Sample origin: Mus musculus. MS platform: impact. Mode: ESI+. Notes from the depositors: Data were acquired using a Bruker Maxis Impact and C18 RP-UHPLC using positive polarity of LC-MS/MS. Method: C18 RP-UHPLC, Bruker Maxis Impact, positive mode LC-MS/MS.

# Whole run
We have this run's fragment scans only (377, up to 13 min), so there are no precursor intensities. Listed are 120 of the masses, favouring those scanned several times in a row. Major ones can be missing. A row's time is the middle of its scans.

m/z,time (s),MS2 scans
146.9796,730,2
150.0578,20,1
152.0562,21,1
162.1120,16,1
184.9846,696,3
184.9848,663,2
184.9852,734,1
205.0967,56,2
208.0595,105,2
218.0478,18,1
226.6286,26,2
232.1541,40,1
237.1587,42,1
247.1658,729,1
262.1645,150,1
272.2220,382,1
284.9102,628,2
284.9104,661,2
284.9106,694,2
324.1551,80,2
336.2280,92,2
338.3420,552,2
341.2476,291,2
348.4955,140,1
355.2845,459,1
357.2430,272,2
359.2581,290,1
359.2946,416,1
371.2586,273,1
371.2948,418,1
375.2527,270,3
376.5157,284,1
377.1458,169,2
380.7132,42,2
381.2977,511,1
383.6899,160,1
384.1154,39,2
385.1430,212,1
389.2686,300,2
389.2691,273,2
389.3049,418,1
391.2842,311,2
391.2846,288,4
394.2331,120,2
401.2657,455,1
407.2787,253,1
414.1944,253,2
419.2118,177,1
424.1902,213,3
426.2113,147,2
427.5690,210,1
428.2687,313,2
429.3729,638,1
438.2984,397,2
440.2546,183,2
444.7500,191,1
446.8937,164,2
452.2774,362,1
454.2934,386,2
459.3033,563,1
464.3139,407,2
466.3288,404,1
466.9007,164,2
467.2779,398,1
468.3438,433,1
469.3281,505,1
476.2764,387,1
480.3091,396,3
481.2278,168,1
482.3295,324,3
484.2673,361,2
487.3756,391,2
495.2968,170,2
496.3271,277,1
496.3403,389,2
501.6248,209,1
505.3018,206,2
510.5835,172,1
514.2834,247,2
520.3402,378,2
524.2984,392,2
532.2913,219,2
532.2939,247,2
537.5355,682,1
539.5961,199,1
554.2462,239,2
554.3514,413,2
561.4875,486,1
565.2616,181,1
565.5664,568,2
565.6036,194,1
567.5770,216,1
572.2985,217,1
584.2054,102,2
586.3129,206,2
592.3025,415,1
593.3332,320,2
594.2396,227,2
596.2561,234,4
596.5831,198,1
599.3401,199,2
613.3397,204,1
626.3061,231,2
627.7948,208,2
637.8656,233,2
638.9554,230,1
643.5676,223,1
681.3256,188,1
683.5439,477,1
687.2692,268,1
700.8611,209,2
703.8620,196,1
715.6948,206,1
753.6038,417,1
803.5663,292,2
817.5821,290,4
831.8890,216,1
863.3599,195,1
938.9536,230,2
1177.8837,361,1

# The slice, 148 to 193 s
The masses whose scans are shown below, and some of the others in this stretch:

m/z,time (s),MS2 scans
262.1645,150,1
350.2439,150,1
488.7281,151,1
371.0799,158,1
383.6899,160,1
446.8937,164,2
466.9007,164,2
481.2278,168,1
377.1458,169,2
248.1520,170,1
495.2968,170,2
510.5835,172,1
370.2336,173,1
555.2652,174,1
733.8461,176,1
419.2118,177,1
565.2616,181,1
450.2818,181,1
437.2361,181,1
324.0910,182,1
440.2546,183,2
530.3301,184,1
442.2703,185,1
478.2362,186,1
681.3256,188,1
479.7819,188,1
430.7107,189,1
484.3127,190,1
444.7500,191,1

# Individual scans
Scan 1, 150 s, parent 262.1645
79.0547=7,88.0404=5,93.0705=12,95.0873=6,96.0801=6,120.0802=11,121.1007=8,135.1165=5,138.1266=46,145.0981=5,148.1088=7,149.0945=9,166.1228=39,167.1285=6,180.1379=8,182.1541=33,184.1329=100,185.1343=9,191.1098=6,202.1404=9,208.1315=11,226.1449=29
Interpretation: C12H24NO5+; most likely C12H23NO5 as [M+H]+. No structure assigned. (p = 0.99).
Annotated peaks:
184.1329 C10H18NO2+ loss of C2H6O3
182.1541 C11H20NO+ loss of CH4O4
180.1379 C11H18NO+
166.1228 C10H16NO+
138.1266 C9H16N+ loss of C3H8O5
135.1165 C10H15+
121.1007 C9H13+
120.0802 C8H10N+
96.0801 C6H10N+ loss of C6H14O5
93.0705 C7H9+
79.0547 C6H7+

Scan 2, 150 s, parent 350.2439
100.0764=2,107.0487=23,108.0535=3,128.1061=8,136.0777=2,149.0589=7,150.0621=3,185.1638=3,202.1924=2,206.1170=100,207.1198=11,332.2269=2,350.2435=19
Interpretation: C19H32N3O3+; most likely C19H31N3O3 as [M+H]+. No structure assigned. (p = 0.75).
Annotated peaks:
350.2435 C19H32N3O3+ precursor
206.1170 C12H16NO2+ loss of C7H16N2O
149.0589 C9H9O2+
128.1061 C7H14NO+
107.0487 C7H7O+
Candidates for C19H31N3O3 [M+H]+, with the chance of each:
CCC(=O)NCCCCNCCCNC(=O)CCc1ccc(O)cc1 (in silico) 17%
not listed 83%

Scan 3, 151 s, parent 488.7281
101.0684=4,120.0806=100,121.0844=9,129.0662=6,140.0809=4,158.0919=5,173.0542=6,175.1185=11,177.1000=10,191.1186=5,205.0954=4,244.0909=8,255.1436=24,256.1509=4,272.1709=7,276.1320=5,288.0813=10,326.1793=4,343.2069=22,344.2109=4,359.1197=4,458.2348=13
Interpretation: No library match. No confident formula. Small ions: 158.0919 C6H12N3O2+, 120.0806 C8H10N+.

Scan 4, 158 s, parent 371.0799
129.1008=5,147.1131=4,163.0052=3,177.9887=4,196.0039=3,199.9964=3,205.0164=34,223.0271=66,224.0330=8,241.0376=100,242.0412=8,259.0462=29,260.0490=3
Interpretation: Likely metal adduct ion. (p = 0.79)

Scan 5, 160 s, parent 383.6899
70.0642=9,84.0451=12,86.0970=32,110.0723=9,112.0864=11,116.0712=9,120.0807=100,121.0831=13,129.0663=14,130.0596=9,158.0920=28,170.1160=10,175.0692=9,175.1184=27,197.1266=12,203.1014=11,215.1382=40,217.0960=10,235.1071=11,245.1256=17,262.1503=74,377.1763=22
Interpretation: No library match. No confident formula. Small ions: 158.0920 C6H12N3O2+, 120.0807 C8H10N+, 112.0864 C5H10N3+.

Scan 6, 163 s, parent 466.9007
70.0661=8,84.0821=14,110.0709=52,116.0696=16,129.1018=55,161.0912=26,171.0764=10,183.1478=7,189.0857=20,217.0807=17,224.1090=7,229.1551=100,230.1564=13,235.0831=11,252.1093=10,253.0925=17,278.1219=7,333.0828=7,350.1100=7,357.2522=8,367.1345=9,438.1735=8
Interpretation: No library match. No confident formula. Small ions: 171.0764 C7H11N2O3+, 161.0912 C6H13N2O3+, 129.1018 C6H13N2O+, 110.0709 C5H8N3+.

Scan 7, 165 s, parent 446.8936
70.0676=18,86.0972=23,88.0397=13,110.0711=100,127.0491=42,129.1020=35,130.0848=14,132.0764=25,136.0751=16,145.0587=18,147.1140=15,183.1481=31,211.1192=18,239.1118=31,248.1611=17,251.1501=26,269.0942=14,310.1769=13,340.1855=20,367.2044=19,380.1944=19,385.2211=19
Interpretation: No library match. No confident formula. Small ions: 136.0751 C8H10NO+, 129.1020 C6H13N2O+, 110.0711 C5H8N3+.

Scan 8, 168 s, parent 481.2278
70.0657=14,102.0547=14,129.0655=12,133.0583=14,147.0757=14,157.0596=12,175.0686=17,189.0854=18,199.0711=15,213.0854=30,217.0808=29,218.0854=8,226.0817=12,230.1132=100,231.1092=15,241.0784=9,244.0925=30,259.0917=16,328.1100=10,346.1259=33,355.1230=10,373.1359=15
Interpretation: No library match. No confident formula. Small ions: 147.0757 C5H11N2O3+, 129.0655 C5H9N2O2+, 102.0547 C4H8NO2+.

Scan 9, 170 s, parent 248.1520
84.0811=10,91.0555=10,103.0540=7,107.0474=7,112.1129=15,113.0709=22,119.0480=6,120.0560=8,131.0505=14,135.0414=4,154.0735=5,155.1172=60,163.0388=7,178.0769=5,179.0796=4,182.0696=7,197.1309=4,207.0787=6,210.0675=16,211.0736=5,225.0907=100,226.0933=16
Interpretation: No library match. No confident formula. Small ions: 155.1172 C8H15N2O+, 113.0709 C5H9N2O+, 84.0811 C5H10N+.

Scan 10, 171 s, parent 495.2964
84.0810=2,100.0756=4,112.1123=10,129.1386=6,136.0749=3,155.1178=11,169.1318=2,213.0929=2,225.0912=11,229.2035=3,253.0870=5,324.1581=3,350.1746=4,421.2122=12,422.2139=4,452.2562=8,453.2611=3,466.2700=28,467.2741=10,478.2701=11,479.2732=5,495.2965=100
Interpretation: C28H39N4O4+; most likely C28H38N4O4 as [M+H]+. No structure assigned. (p = 0.76). Class: Macrolactams.
Annotated peaks:
495.2965 C28H39N4O4+ precursor
478.2701 C28H36N3O4+ loss of NH3
466.2700 C27H36N3O4+ loss of CH3N
421.2122 C25H29N2O4+ loss of C3H10N2
350.1746 C22H24NO3+ loss of C6H15N3O
324.1581 C20H22NO3+ loss of C8H17N3O
253.0870 C19H11N+•
225.0912 C15H13O2+
155.1178 C8H15N2O+
136.0749 C8H10NO+
129.1386 C7H17N2+
112.1123 C7H14N+
100.0756 C5H10NO+
84.0810 C5H10N+
Candidates for C28H38N4O4 [M+H]+, with the chance of each:
O=C1CC2NCCCNCCCCN(CCCN1)C(=O)CCc1ccc(O)c(c1)Oc1ccc2cc1 (in silico) 17%
not listed 83%

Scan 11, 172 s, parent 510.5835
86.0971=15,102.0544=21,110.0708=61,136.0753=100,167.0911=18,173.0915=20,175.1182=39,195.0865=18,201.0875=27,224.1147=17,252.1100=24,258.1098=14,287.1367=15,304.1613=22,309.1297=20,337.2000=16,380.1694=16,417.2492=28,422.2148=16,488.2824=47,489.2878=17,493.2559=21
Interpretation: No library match. No confident formula. Small ions: 173.0915 C7H13N2O3+, 167.0911 C6H15O5+, 136.0753 C8H10NO+, 110.0708 C5H8N3+, 102.0544 C4H8NO2+.

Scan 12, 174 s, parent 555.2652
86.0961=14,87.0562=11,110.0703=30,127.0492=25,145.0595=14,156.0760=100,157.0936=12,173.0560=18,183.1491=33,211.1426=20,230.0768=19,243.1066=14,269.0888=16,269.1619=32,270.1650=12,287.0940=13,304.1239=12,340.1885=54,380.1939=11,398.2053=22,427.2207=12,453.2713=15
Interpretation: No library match. No confident formula. Small ions: 156.0760 C6H10N3O2+, 86.0961 C5H12N+.

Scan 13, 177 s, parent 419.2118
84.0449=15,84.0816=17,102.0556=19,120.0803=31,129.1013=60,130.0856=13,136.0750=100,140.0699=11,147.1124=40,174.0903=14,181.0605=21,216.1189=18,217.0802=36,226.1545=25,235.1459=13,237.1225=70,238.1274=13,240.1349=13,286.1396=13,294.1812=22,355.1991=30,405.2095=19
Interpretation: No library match. No confident formula. Small ions: 147.1124 C6H15N2O2+, 140.0699 C7H10NO2+, 136.0750 C8H10NO+, 130.0856 C6H12NO2+, 120.0803 C8H10N+.

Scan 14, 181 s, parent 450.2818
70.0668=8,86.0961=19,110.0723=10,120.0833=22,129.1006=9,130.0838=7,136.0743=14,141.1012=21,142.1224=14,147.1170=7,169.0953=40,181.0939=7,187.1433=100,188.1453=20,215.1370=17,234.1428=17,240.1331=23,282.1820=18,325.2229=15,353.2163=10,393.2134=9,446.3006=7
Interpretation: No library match. No confident formula. Small ions: 147.1170 C11H15+, 142.1224 C8H16NO+, 86.0961 C5H12N+.

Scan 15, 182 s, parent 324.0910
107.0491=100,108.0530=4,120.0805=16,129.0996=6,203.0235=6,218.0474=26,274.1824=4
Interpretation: Tentative composition C15H18NO5S+. (p = 0.77).
Annotated peaks:
218.0474 C8H12NO4S+ loss of C7H6O
120.0805 C8H10N+
107.0491 C7H7O+

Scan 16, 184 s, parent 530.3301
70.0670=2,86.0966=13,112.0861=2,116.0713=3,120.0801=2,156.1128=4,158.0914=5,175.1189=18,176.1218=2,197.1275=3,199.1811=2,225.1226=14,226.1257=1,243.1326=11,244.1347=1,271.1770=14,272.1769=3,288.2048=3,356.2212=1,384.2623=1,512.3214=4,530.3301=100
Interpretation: C23H44N7O7+; most likely C23H43N7O7 as [M+H]+. No structure assigned. (p = 0.95). Class: Polypeptides.
Annotated peaks:
530.3301 C23H44N7O7+ precursor
288.2048 C15H24N6+•
272.1769 C18H24O2+•
243.1326 C11H19N2O4+
225.1226 C11H17N2O3+
197.1275 C10H17N2O2+
175.1189 C6H15N4O2+
158.0914 C6H12N3O2+
156.1128 C7H14N3O+
120.0801 C8H10N+
112.0861 C5H10N3+
86.0966 C5H12N+

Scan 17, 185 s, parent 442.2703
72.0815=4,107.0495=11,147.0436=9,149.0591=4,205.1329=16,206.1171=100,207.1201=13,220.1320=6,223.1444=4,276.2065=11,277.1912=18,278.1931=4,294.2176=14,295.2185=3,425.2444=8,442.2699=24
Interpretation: C25H36N3O4+; most likely C25H35N3O4 as [M+H]+. No structure assigned. (p = 0.88). Class: Phenols.
Annotated peaks:
442.2699 C25H36N3O4+ precursor
294.2176 C16H28N3O2+ loss of C9H8O2
277.1912 C16H25N2O2+ loss of C9H11NO2
276.2065 C16H26N3O+ loss of C9H10O3
223.1444 C12H19N2O2+
220.1320 C13H18NO2+
206.1171 C12H16NO2+
205.1329 C12H17N2O+
149.0591 C9H9O2+
147.0436 C9H7O2+
107.0495 C7H7O+
Candidates for C25H35N3O4 [M+H]+, with the chance of each:
NCCCCN(CCCNC(=O)CCc1ccc(O)cc1)C(=O)CCc1ccc(O)cc1 (in silico) 11%
O=C(CCc1ccc(O)cc1)NCCCCNCCCNC(=O)CCc1ccc(O)cc1 (in silico) 5%
not listed 84%

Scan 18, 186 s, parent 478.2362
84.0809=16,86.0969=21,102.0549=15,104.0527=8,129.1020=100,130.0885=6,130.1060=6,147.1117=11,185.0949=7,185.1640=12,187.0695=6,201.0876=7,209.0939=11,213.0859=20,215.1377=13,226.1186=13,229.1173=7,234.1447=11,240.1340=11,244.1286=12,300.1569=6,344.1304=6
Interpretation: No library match. No confident formula. Small ions: 129.1020 C6H13N2O+, 102.0549 C4H8NO2+, 84.0809 C5H10N+.

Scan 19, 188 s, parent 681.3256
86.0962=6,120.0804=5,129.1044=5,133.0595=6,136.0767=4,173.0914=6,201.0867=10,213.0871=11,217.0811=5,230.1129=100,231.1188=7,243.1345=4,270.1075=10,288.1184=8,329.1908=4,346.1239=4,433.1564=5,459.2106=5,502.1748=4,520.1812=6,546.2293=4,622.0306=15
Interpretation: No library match. No confident formula. Small ions: 173.0914 C7H13N2O3+, 86.0962 C5H12N+.

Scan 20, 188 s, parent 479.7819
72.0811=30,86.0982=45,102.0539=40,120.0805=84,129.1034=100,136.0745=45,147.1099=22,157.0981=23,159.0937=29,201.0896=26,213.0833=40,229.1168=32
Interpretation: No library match. No confident formula. Small ions: 120.0805 C8H10N+, 72.0811 C4H10N+.

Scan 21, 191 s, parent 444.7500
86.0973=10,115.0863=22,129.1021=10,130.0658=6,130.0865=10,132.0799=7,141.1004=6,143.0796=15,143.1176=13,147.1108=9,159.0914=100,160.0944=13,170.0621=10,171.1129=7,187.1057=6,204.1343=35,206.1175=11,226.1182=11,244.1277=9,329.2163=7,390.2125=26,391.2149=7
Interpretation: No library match. No confident formula. Small ions: 171.1129 C8H15N2O2+, 159.0914 C10H11N2+, 143.1176 C7H15N2O+, 132.0799 C9H10N+, 129.1021 C6H13N2O+, 115.0863 C5H11N2O+.

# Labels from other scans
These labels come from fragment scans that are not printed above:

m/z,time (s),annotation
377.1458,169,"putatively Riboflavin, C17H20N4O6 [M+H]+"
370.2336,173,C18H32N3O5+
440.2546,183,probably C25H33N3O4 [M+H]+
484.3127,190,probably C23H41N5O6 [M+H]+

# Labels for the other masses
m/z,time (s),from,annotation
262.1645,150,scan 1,probably C12H23NO5 [M+H]+
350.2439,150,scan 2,probably C19H31N3O3 [M+H]+
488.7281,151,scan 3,no label
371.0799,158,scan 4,probably a metal adduct ion
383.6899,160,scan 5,no label
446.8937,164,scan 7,no label
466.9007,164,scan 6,no label
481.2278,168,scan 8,no label
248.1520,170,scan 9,no label
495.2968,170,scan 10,probably C28H38N4O4 [M+H]+
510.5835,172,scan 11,no label
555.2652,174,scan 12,no label
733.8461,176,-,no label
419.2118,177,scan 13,no label
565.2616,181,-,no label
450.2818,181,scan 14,no label
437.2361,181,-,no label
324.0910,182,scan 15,tentatively C15H18NO5S+
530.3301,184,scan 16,probably C23H43N7O7 [M+H]+
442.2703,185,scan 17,probably C25H35N3O4 [M+H]+
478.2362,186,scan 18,no label
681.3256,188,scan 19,no label
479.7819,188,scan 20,no label
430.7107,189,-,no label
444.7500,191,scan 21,no label